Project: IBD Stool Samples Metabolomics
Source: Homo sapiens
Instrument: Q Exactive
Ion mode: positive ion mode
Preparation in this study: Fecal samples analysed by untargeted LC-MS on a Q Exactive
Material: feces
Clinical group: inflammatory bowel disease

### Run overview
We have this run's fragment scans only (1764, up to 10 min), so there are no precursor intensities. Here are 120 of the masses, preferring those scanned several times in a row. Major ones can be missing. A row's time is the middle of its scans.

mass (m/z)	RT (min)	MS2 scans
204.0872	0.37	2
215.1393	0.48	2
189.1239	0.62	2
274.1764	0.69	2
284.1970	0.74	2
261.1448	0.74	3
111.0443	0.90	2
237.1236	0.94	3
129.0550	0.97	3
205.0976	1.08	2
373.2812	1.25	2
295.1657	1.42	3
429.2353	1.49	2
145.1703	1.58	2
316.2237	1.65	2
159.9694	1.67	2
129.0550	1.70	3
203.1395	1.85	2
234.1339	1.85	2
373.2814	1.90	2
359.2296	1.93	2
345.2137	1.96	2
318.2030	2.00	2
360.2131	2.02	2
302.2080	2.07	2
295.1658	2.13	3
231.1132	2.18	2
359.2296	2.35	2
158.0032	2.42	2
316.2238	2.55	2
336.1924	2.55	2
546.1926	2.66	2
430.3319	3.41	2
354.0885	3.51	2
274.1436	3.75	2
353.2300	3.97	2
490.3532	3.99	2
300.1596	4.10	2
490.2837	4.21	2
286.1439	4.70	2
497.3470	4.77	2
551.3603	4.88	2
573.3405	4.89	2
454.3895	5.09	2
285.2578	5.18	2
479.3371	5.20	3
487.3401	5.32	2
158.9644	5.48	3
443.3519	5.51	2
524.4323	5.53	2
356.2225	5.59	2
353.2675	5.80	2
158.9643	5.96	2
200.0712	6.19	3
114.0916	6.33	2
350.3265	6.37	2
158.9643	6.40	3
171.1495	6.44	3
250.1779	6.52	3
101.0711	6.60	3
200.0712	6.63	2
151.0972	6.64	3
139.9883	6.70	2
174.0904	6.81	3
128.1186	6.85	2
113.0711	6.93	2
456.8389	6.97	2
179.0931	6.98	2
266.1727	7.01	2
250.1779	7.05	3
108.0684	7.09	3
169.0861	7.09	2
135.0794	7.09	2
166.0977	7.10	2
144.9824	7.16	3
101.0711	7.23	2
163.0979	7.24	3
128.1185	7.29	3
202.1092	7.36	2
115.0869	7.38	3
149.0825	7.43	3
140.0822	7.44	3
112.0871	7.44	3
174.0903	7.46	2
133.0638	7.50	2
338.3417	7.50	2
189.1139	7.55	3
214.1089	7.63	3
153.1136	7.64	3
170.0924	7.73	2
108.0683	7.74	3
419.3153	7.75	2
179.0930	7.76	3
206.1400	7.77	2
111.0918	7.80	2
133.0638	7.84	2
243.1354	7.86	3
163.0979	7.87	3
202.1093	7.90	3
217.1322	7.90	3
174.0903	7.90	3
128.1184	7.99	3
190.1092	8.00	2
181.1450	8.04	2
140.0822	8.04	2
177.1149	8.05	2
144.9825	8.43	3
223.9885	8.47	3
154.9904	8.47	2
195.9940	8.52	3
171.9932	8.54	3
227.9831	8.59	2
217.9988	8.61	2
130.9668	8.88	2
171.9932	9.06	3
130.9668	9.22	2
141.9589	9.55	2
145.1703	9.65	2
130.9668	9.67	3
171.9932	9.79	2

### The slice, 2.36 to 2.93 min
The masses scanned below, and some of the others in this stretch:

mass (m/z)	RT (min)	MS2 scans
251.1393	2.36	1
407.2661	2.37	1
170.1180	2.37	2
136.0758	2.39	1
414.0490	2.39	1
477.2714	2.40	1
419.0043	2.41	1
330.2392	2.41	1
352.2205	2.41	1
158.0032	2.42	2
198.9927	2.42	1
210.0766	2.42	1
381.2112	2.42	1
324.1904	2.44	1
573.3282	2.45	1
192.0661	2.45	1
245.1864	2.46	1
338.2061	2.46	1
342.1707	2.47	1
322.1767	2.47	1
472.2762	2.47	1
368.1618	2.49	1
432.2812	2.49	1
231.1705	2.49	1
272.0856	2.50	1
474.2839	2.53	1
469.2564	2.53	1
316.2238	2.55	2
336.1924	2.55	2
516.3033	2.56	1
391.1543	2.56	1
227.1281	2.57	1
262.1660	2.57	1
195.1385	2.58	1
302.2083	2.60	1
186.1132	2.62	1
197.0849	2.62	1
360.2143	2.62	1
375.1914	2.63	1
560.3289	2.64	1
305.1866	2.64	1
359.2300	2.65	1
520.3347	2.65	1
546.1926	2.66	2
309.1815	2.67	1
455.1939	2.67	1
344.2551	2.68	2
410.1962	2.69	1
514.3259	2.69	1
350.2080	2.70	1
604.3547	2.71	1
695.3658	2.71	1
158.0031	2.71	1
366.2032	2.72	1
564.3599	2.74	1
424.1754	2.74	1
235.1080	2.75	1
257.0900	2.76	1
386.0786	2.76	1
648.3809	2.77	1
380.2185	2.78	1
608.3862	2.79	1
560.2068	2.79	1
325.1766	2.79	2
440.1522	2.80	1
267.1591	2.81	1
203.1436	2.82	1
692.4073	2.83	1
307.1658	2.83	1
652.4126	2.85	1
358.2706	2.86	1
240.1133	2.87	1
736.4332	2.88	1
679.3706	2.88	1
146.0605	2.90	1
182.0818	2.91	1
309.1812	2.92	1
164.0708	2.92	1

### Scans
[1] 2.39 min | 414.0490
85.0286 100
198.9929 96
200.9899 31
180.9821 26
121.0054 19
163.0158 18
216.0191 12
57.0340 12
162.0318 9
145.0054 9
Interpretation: Likely Sucralose, OCC1OC(OC2(CCl)OC(CCl)C(O)C2O)C(O)C(O)C1Cl or a close isomer (C12H19Cl3O8, [M+NH4]+).
Ranked candidates for C12H19Cl3O8 [M+NH4]+: 46% Sucralose, OCC1OC(OC2(CCl)OC(CCl)C(O)C2O)C(O)C(O)C1Cl; 8% OCC1OC(CCl)(OC2OC(CCl)C(Cl)C(O)C2O)C(O)C1O; 6% OC1C(CCl)OC(OC2(CCl)OC(CCl)C(O)C2O)C(O)C1O; 5% OCC1(OC2OC(CCl)C(Cl)C(O)C2O)OC(CCl)C(O)C1O; 35% none of these
Assigned peaks: 57.0340 C3H5O+; 85.0286 C4H5O2+; 121.0054 C4H6ClO2+; 145.0054 C6H6ClO2+; 162.0318 C6H9ClNO2+; 163.0158 C6H8ClO3+; 180.9821 C6H7Cl2O2+; 198.9929 C6H9Cl2O3+; 216.0191 C6H12Cl2NO3+

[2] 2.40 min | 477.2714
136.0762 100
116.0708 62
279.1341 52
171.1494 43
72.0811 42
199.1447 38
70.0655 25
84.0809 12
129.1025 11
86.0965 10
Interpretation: Likely formula C24H36N4O6 ([M+H]+, ion C24H37N4O6+). Class: Polypeptides.
Ranked candidates for C24H36N4O6 [M+H]+: 19% CC(C)C(N)C(=O)NC(C(=O)NC(Cc1ccc(O)cc1)C(=O)N1CCCC1C(=O)O)C(C)C (in silico); 81% none of these
Assigned peaks: 70.0655 C4H8N+; 72.0811 C4H10N+; 84.0809 C5H10N+; 86.0965 C5H12N+; 116.0708 C5H10NO2+; 129.1025 C6H13N2O+; 136.0762 C8H10NO+; 171.1494 C9H19N2O+; 199.1447 C10H19N2O2+; 279.1341 C14H19N2O4+

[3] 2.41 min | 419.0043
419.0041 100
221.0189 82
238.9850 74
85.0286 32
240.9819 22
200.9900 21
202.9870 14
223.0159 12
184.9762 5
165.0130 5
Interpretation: Appears at about the same time as scan 1, and the two masses fit one molecule, C12H19Cl3O8, as [M+NH4]+ there and [M+Na]+ here. [M+Na]+ of C12H19Cl3O8. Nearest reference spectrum Sucralose, OCC1OC(OC2(CCl)OC(CCl)C(O)C2O)C(O)C(O)C1Cl; the fit is partial, so an isomer is as likely.
Assigned peaks: 85.0286 C4H5O2+; 221.0189 C6H11ClNaO5+; 238.9850 C6H10Cl2NaO4+; 419.0041 C12H19Cl3NaO8+ (precursor)

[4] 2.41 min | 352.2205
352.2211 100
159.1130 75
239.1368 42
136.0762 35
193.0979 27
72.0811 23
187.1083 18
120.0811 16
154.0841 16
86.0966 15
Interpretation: Likely formula C16H31N3O4 ([M+Na]+, ion C16H31N3NaO4+).
Assigned peaks: 72.0811 C4H10N+; 86.0966 C5H12N+; 120.0811 C8H10N+; 136.0762 C8H10NO+; 154.0841 C6H13NNaO2+; 159.1130 C7H15N2O2+; 187.1083 C8H15N2O3+; 193.0979 C10H13N2O2+; 239.1368 C10H20N2NaO3+; 352.2211 C16H31N3NaO4+ (precursor)

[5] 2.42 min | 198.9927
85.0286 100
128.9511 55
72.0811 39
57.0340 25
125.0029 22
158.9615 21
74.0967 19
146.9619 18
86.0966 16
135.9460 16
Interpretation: Small ions: 57.0340 C3H5O+.

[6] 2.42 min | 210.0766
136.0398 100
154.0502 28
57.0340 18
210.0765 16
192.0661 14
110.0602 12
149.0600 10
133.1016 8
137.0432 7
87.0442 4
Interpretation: Likely formula C10H11NO4 ([M+H]+, ion C10H12NO4+).
Ranked candidates for C10H11NO4 [M+H]+: 24% 4-hydroxy-3-(propanoylamino)benzoic acid, CCC(=O)Nc1cc(C(=O)O)ccc1O; 3% 2-hydroxy-5-(propanoylamino)benzoic acid, CCC(=O)Nc1ccc(O)c(C(=O)O)c1; 73% none of these
Assigned peaks: 57.0340 C3H5O+; 110.0602 C6H8NO+; 136.0398 C7H6NO2+ loss of C3H6O2; 149.0600 C9H9O2+ loss of CH3NO2; 154.0502 C7H8NO3+ loss of C3H4O; 192.0661 C10H10NO3+ loss of H2O; 210.0765 C10H12NO4+ (precursor)

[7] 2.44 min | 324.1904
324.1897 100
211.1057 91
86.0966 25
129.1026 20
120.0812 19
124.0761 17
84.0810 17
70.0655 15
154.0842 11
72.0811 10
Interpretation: Likely formula C14H27N3O4 ([M+Na]+, ion C14H27N3NaO4+).
Assigned peaks: 70.0655 C4H8N+; 72.0811 C4H10N+; 84.0810 C5H10N+; 86.0966 C5H12N+; 120.0812 C8H10N+; 124.0761 C7H10NO+; 129.1026 C6H13N2O+; 154.0842 C6H13NNaO2+; 211.1057 C8H16N2NaO3+; 324.1897 C14H27N3NaO4+ (precursor)

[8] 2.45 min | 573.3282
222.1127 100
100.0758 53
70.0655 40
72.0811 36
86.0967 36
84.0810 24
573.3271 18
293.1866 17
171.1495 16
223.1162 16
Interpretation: Likely formula C30H44N4O7 ([M+H]+, ion C30H45N4O7+).
Ranked candidates for C30H44N4O7 [M+H]+: 10% CC(=O)NCCCN(CCCCNCCCNC(=O)CCc1ccc(O)c(O)c1)C(=O)CCc1ccc(O)c(O)c1 (in silico); 8% CC(=O)NCCCNCCCCN(CCCNC(=O)CCc1ccc(O)c(O)c1)C(=O)CCc1ccc(O)c(O)c1 (in silico); 3% CC(=O)NCCCN(CCCCN(CCCN)C(=O)CCc1ccc(O)c(O)c1)C(=O)CCc1ccc(O)c(O)c1 (in silico); 79% none of these
Assigned peaks: 70.0655 C4H8N+; 72.0811 C4H10N+; 84.0810 C5H10N+; 86.0967 C5H12N+; 100.0758 C5H10NO+; 171.1495 C9H19N2O+; 222.1127 C12H16NO3+; 293.1866 C16H25N2O3+; 573.3271 C30H45N4O7+ (precursor)

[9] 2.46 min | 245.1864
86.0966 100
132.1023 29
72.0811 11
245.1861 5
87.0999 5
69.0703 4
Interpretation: Neutral formula C12H24N2O3 ([M+H]+); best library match H-Leu-Ile-OH, SMILES C(NC(=O)C(N)CC(C)C)(C(=O)O)C(C)CC. Stereochemistry is not determined.
Assigned peaks: 69.0703 C5H9+; 72.0811 C4H10N+; 86.0966 C5H12N+; 132.1023 C6H14NO2+; 245.1861 C12H25N2O3+ (precursor)

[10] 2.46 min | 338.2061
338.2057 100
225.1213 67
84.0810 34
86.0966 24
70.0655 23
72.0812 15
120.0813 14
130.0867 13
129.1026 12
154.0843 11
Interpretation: Likely formula C15H29N3O4 ([M+Na]+, ion C15H29N3NaO4+).
Assigned peaks: 70.0655 C4H8N+; 72.0812 C4H10N+; 84.0810 C5H10N+; 86.0966 C5H12N+; 120.0813 C8H10N+; 129.1026 C6H13N2O+; 130.0867 C6H12NO2+; 154.0843 C6H13NNaO2+; 225.1213 C9H18N2NaO3+; 338.2057 C15H29N3NaO4+ (precursor)

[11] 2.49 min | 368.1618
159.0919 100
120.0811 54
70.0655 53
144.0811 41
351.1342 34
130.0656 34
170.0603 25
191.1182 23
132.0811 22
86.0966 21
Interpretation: Likely Tryptophyltyrosine, NC(Cc1c[nH]c2ccccc12)C(=O)NC(Cc1ccc(O)cc1)C(=O)O or a close isomer (C20H21N3O4, [M+H]+). Class: Carboxylic acids and derivatives.
Assigned peaks: 70.0655 C4H8N+; 86.0966 C5H12N+; 120.0811 C8H10N+; 130.0656 C9H8N+; 132.0811 C9H10N+; 144.0811 C10H10N+; 159.0919 C10H11N2+; 170.0603 C11H8NO+; 191.1182 C11H15N2O+; 351.1342 C20H19N2O4+ loss of NH3

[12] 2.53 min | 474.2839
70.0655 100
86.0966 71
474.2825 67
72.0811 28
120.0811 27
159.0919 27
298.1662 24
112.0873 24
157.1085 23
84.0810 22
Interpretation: Tentatively CCC(C)C(NC(=O)C(N)CCCN=C(N)N)C(=O)NC(Cc1c[nH]c2ccccc12)C(=O)O or a related isomer (C23H35N7O4, [M+H]+).
Assigned peaks: 70.0655 C4H8N+; 72.0811 C4H10N+; 84.0810 C5H10N+; 86.0966 C5H12N+; 112.0873 C5H10N3+; 120.0811 C8H10N+; 157.1085 C6H13N4O+; 159.0919 C10H11N2+; 298.1662 C16H20N5O+; 474.2825 C23H36N7O4+ (precursor)

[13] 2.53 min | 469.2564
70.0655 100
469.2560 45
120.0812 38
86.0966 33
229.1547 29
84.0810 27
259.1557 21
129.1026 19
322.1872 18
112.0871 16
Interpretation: Tentatively Arg-Phe-Phe, NC(N)=NCCCC(N)C(=O)NC(Cc1ccccc1)C(=O)NC(Cc1ccccc1)C(=O)O or a related isomer (C24H32N6O4, [M+H]+). Class: Polypeptides.
Assigned peaks: 70.0655 C4H8N+; 84.0810 C5H10N+; 86.0966 C5H12N+; 112.0871 C5H10N3+; 120.0812 C8H10N+; 129.1026 C6H13N2O+; 229.1547 C11H21N2O3+; 259.1557 C14H19N4O+; 322.1872 C15H24N5O3+; 469.2560 C24H33N6O4+ (precursor)

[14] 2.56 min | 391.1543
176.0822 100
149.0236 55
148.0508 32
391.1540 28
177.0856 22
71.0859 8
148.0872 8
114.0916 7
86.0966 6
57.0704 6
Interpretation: Small ions: 148.0872 C8H10N3+, 114.0916 C6H12NO+, 86.0966 C5H12N+, 71.0859 C5H11+, 57.0704 C4H9+.

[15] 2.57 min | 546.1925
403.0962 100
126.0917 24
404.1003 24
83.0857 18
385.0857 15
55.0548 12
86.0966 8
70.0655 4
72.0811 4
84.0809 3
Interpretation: Small ions: 126.0917 C7H12NO+, 86.0966 C5H12N+, 83.0857 C6H11+, 55.0548 C4H7+.

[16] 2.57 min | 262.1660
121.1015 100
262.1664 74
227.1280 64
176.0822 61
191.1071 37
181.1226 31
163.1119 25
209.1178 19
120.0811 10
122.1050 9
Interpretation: Best ion formula, uncertain: C12H24NO5+. This scan alone may not settle the call.
Assigned peaks: 121.1015 C9H13+; 163.1119 C11H15O+; 181.1226 C11H17O2+; 191.1071 C12H15O2+; 209.1178 C12H17O3+ loss of 2 H2O + NH3; 227.1280 C12H19O4+ loss of H2O + NH3; 262.1664 C12H24NO5+ (precursor)

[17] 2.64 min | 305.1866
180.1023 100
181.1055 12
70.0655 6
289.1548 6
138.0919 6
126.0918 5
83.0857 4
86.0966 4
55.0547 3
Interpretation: Best ion formula, uncertain: C17H25N2O3+. This scan alone may not settle the call.
Assigned peaks: 70.0655 C4H8N+; 126.0918 C7H12NO+; 138.0919 C8H12NO+; 180.1023 C10H14NO2+; 289.1548 C16H21N2O3+ loss of CH4

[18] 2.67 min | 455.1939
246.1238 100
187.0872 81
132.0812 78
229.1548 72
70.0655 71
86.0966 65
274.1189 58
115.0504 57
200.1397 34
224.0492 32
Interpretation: Likely formula C23H26N4O6 ([M+H]+, ion C23H27N4O6+).
Ranked candidates for C23H26N4O6 [M+H]+: 26% NC(CO)C(=O)NC(Cc1c[nH]c2ccccc12)C(=O)NC(Cc1ccc(O)cc1)C(=O)O; 74% none of these
Assigned peaks: 70.0655 C4H8N+; 86.0966 C5H12N+; 115.0504 C4H7N2O2+; 132.0812 C9H10N+; 187.0872 C11H11N2O+; 200.1397 C9H18N3O2+; 229.1548 C11H21N2O3+; 246.1238 C13H16N3O2+; 274.1189 C14H16N3O3+

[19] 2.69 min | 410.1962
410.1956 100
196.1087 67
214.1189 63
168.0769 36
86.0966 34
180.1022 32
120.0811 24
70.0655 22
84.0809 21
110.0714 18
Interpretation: Small ions: 168.0769 C7H10N3O2+, 120.0811 C8H10N+, 110.0714 C5H8N3+, 86.0966 C5H12N+, 84.0809 C5H10N+, 70.0655 C4H8N+. Possible markers: 120.0811 (phenylalanine immonium), 110.0714 (histidine immonium), 86.0966 (leucine or isoleucine immonium). Candidate ion formulas, none certain: C16H32N3O7S+, score 0.11.

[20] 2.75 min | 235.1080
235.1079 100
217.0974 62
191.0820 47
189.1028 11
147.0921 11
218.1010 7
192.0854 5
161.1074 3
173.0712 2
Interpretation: [M+H]+ of C12H14N2O3; best candidate, uncertain: 4-(2-hydroxyethyl)-6,7-dimethyl-1H-quinoxaline-2,3-dione, Cc1cc2[nH]c(=O)c(=O)n(CCO)c2cc1C.
Ranked candidates for C12H14N2O3 [M+H]+: 56% 4-(2-hydroxyethyl)-6,7-dimethyl-1H-quinoxaline-2,3-dione, Cc1cc2[nH]c(=O)c(=O)n(CCO)c2cc1C; 44% none of these
Assigned peaks: 147.0921 C9H11N2+ loss of C3H4O3; 161.1074 C10H13N2+ loss of C2H2O3; 189.1028 C11H13N2O+ loss of CH2O2; 191.0820 C10H11N2O2+ loss of C2H4O; 217.0974 C12H13N2O2+ loss of H2O; 235.1079 C12H15N2O3+ (precursor)

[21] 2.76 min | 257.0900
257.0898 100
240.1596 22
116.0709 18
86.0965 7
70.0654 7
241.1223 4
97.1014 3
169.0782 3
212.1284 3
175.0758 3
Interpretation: Comes out with scan 20, and the two masses fit one molecule, C12H14N2O3, as [M+H]+ there and [M+Na]+ here. From this scan alone: Losses from the precursor: C2H8NO4P to 116.0709. Small ions: 116.0709 C5H10NO2+, 86.0965 C5H12N+, 70.0654 C4H8N+. Possible markers: 86.0965 (leucine or isoleucine immonium), 70.0654 (proline immonium).

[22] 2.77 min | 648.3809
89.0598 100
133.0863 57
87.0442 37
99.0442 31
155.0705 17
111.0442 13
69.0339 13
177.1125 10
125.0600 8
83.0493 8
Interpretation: Likely formula C28H54O15 ([M+NH4]+, ion C28H58NO15+).
Ranked candidates for C28H54O15 [M+NH4]+: 14% OCCOCCOCCOCCOCCOCCOC1COC2C(OCCOCCOCCOCCOCCO)COC12 (in silico); 86% none of these
Assigned peaks: 69.0339 C4H5O+; 83.0493 C5H7O+; 87.0442 C4H7O2+; 89.0598 C4H9O2+; 99.0442 C5H7O2+; 111.0442 C6H7O2+; 125.0600 C7H9O2+; 133.0863 C6H13O3+; 155.0705 C8H11O3+; 177.1125 C8H17O4+

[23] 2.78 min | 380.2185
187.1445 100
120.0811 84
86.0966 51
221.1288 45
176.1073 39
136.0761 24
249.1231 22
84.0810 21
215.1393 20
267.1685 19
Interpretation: Likely formula C19H29N3O5 ([M+H]+, ion C19H30N3O5+).
Ranked candidates for C19H29N3O5 [M+H]+: 16% Thr-Phe-Ile, CCC(C)C(NC(=O)C(Cc1ccccc1)NC(=O)C(N)C(C)O)C(=O)O; 5% Thr-Phe-Leu, CC(C)CC(NC(=O)C(Cc1ccccc1)NC(=O)C(N)C(C)O)C(=O)O; 79% none of these
Assigned peaks: 84.0810 C5H10N+; 86.0966 C5H12N+; 120.0811 C8H10N+; 136.0761 C8H10NO+; 176.1073 C11H14NO+; 187.1445 C9H19N2O2+; 215.1393 C10H19N2O3+; 221.1288 C12H17N2O2+; 249.1231 C13H17N2O3+

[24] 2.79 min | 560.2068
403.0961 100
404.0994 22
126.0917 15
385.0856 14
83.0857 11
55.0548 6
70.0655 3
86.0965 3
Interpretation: Small ions: 126.0917 C7H12NO+, 83.0857 C6H11+, 55.0548 C4H7+. Candidate ion formulas, none certain: C21H35N3NaO13+, score 0.13.

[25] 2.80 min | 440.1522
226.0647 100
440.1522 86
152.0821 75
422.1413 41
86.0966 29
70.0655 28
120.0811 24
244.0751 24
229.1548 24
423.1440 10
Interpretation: Losses from the precursor: H2O to 422.1413. Small ions: 152.0821 C7H10N3O+, 120.0811 C8H10N+, 86.0966 C5H12N+, 70.0655 C4H8N+. Possible markers: 120.0811 (phenylalanine immonium), 86.0966 (leucine or isoleucine immonium), 70.0655 (proline immonium). Candidate ion formulas, none certain: C16H30N3O7S2+, score 0.12.

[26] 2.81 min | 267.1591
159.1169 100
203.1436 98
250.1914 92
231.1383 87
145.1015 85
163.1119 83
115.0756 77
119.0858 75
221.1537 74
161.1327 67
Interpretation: Losses from the precursor: 2 H2O to 231.1383, CH2O2 to 221.1537, CH2O2 + H2O to 203.1436. Small ions: 163.1119 C11H15O+, 161.1327 C12H17+, 159.1169 C12H15+, 145.1015 C11H13+, 119.0858 C9H11+, 115.0756 C6H11O2+.

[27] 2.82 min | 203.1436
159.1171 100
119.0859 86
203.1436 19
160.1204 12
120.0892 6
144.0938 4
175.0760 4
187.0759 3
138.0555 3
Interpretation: The ion is C14H19O+.
Assigned peaks: 119.0859 C9H11+ loss of C5H8O; 159.1171 C12H15+ loss of C2H4O; 203.1436 C14H19O+ (precursor)

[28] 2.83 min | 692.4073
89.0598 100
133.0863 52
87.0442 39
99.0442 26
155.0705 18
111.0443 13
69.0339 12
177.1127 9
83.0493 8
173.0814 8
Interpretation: Likely formula C30H58O16 ([M+NH4]+, ion C30H62NO16+).
Assigned peaks: 69.0339 C4H5O+; 83.0493 C5H7O+; 87.0442 C4H7O2+; 89.0598 C4H9O2+; 99.0442 C5H7O2+; 111.0443 C6H7O2+; 133.0863 C6H13O3+; 155.0705 C8H11O3+; 173.0814 C8H13O4+; 177.1127 C8H17O4+

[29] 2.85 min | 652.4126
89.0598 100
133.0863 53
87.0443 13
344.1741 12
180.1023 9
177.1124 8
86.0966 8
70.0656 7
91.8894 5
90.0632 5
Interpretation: [M+NH4]+ of C28H58O15, probably HO-PEG14-OH, OCCOCCOCCOCCOCCOCCOCCOCCOCCOCCOCCOCCOCCOCCO.
Ranked candidates for C28H58O15 [M+NH4]+: 82% HO-PEG14-OH, OCCOCCOCCOCCOCCOCCOCCOCCOCCOCCOCCOCCOCCOCCO; 18% none of these
Assigned peaks: 87.0443 C4H7O2+; 89.0598 C4H9O2+ from *CCOCCO; 133.0863 C6H13O3+ from *CCOCCOCCO; 177.1124 C8H17O4+ from *CCOCCOCCOCCO; 180.1023 C10H14NO2+

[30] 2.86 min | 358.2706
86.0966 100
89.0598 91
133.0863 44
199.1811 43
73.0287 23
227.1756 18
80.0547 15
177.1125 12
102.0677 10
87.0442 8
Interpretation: Likely formula C18H35N3O4 ([M+H]+, ion C18H36N3O4+).
Assigned peaks: 73.0287 C3H5O2+; 86.0966 C5H12N+; 87.0442 C4H7O2+; 199.1811 C11H23N2O+; 227.1756 C12H23N2O2+

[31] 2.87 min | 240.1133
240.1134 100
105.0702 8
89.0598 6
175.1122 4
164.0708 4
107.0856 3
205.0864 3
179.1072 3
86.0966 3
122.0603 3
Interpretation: Small ions: 122.0603 C7H8NO+, 107.0856 C8H11+, 105.0702 C8H9+, 86.0966 C5H12N+. Possible markers: 86.0966 (leucine or isoleucine immonium).

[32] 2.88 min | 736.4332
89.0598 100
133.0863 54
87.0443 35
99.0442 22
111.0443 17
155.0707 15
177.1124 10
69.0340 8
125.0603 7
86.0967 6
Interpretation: Likely formula C32H62O17 ([M+NH4]+, ion C32H66NO17+).
Ranked candidates for C32H62O17 [M+NH4]+: 12% OCCOCCOCCOCCOCCOCCOCCOC1COC2C(OCCOCCOCCOCCOCCOCCO)COC12 (in silico); 88% none of these
Assigned peaks: 69.0340 C4H5O+; 87.0443 C4H7O2+; 89.0598 C4H9O2+; 99.0442 C5H7O2+; 111.0443 C6H7O2+; 125.0603 C7H9O2+; 133.0863 C6H13O3+; 155.0707 C8H11O3+; 177.1124 C8H17O4+

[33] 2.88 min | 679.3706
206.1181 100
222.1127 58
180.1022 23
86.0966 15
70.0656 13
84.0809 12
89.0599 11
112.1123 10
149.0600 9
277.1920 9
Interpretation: Small ions: 112.1123 C7H14N+, 89.0599 C4H9O2+, 86.0966 C5H12N+, 84.0809 C5H10N+, 70.0656 C4H8N+.

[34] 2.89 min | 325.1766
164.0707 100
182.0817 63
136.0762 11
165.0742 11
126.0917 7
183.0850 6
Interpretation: Best ion formula, uncertain: C16H25N2O5+. This ion alone may not settle the call.
Assigned peaks: 126.0917 C7H12NO+; 136.0762 C8H10NO+; 164.0707 C9H10NO2+; 182.0817 C9H12NO3+

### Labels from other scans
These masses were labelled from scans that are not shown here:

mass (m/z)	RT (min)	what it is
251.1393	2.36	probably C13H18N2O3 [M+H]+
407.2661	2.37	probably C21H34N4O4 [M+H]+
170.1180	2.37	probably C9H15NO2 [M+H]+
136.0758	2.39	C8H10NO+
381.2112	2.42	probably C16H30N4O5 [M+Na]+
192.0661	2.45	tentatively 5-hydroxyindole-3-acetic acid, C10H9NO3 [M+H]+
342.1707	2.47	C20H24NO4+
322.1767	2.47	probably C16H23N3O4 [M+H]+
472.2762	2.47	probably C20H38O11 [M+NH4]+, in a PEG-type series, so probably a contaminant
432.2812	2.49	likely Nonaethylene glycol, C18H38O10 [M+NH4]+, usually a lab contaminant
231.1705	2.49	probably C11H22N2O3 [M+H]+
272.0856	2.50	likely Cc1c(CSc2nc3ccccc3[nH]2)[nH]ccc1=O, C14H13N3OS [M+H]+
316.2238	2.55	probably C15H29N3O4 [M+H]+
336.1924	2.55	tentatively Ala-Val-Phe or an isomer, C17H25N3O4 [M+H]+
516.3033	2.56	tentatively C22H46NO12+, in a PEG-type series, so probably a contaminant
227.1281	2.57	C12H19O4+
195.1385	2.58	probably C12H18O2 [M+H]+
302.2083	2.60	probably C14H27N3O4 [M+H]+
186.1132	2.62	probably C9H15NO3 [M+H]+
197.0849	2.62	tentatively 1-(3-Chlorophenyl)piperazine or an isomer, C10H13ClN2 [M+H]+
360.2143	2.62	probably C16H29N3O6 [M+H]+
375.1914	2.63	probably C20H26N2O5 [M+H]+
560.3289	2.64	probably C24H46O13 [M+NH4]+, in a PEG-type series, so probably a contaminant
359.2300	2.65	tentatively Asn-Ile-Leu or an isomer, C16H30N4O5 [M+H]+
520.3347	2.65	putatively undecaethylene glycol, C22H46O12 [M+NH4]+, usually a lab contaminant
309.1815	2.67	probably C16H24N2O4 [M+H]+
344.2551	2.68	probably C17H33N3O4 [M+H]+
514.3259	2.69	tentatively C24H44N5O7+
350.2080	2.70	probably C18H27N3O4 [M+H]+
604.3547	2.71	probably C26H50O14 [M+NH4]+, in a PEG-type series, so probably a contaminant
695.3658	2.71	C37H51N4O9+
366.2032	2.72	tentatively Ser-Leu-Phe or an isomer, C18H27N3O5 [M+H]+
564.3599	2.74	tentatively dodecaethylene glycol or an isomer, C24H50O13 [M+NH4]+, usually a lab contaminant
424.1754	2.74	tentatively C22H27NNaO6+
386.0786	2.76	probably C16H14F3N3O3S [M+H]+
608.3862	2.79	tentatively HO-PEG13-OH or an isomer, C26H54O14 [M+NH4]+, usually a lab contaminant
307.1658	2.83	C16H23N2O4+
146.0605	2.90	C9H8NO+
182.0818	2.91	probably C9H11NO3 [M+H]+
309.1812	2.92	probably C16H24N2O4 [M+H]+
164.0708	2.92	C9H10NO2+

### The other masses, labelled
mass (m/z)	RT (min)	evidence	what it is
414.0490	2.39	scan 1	likely Sucralose or an isomer, C12H19Cl3O8 [M+NH4]+
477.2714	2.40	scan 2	probably C24H36N4O6 [M+H]+
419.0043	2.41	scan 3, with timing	probably [M+Na]+ of the molecule that gives 414.0490 (likely Sucralose or an isomer)
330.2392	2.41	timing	probably [M+H]+ of the molecule that gives 352.2205 (C16H31N3O4)
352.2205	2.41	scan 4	probably C16H31N3O4 [M+Na]+
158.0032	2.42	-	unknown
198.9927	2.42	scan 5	unknown
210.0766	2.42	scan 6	probably C10H11NO4 [M+H]+
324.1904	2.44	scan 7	probably C14H27N3O4 [M+Na]+
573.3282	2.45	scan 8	probably C30H44N4O7 [M+H]+
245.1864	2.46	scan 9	putatively H-Leu-Ile-OH or an isomer, C12H24N2O3 [M+H]+
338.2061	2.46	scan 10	probably C15H29N3O4 [M+Na]+
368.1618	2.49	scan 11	likely Tryptophyltyrosine or an isomer, C20H21N3O4 [M+H]+
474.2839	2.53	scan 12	tentatively CCC(C)C(NC(=O)C(N)CCCN=C(N)N)C(=O)NC(Cc1c[nH]c2ccccc12)C(=O)O or an isomer, C23H35N7O4 [M+H]+
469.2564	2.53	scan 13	tentatively Arg-Phe-Phe or an isomer, C24H32N6O4 [M+H]+
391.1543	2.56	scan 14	unknown
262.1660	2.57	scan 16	tentatively C12H24NO5+
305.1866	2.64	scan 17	tentatively C17H25N2O3+
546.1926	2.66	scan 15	unknown
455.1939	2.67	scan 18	probably C23H26N4O6 [M+H]+
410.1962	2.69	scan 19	unknown
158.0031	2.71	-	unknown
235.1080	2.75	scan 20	tentatively 4-(2-hydroxyethyl)-6,7-dimethyl-1H-quinoxaline-2,3-dione, C12H14N2O3 [M+H]+
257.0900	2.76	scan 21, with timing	probably [M+Na]+ of the molecule that gives 235.1080 (C12H14N2O3)
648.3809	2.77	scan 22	probably C28H54O15 [M+NH4]+, in a PEG-type series, so probably a contaminant
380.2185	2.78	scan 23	probably C19H29N3O5 [M+H]+
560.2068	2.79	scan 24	unknown
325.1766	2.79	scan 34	tentatively C16H25N2O5+
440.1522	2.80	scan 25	unknown
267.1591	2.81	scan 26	unknown
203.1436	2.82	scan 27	C14H19O+
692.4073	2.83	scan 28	probably C30H58O16 [M+NH4]+, in a PEG-type series, so probably a contaminant
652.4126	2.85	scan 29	likely HO-PEG14-OH, C28H58O15 [M+NH4]+, usually a lab contaminant
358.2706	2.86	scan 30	probably C18H35N3O4 [M+H]+
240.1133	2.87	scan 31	unknown
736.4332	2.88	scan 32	probably C32H62O17 [M+NH4]+, in a PEG-type series, so probably a contaminant
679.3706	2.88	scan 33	unknown

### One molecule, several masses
- At 2.39 min, 2 masses probably come from one molecule, likely Sucralose or an isomer (C12H19Cl3O8): 414.0490 [M+NH4]+ and 419.0043 [M+Na]+.
- At 2.41 min, 2 masses probably come from one molecule, C16H31N3O4: 352.2205 [M+Na]+ and 330.2392 [M+H]+.
- At 2.75 min, 2 masses probably come from one molecule, tentatively 4-(2-hydroxyethyl)-6,7-dimethyl-1H-quinoxaline-2,3-dione (C12H14N2O3): 235.1080 [M+H]+ and 257.0900 [M+Na]+.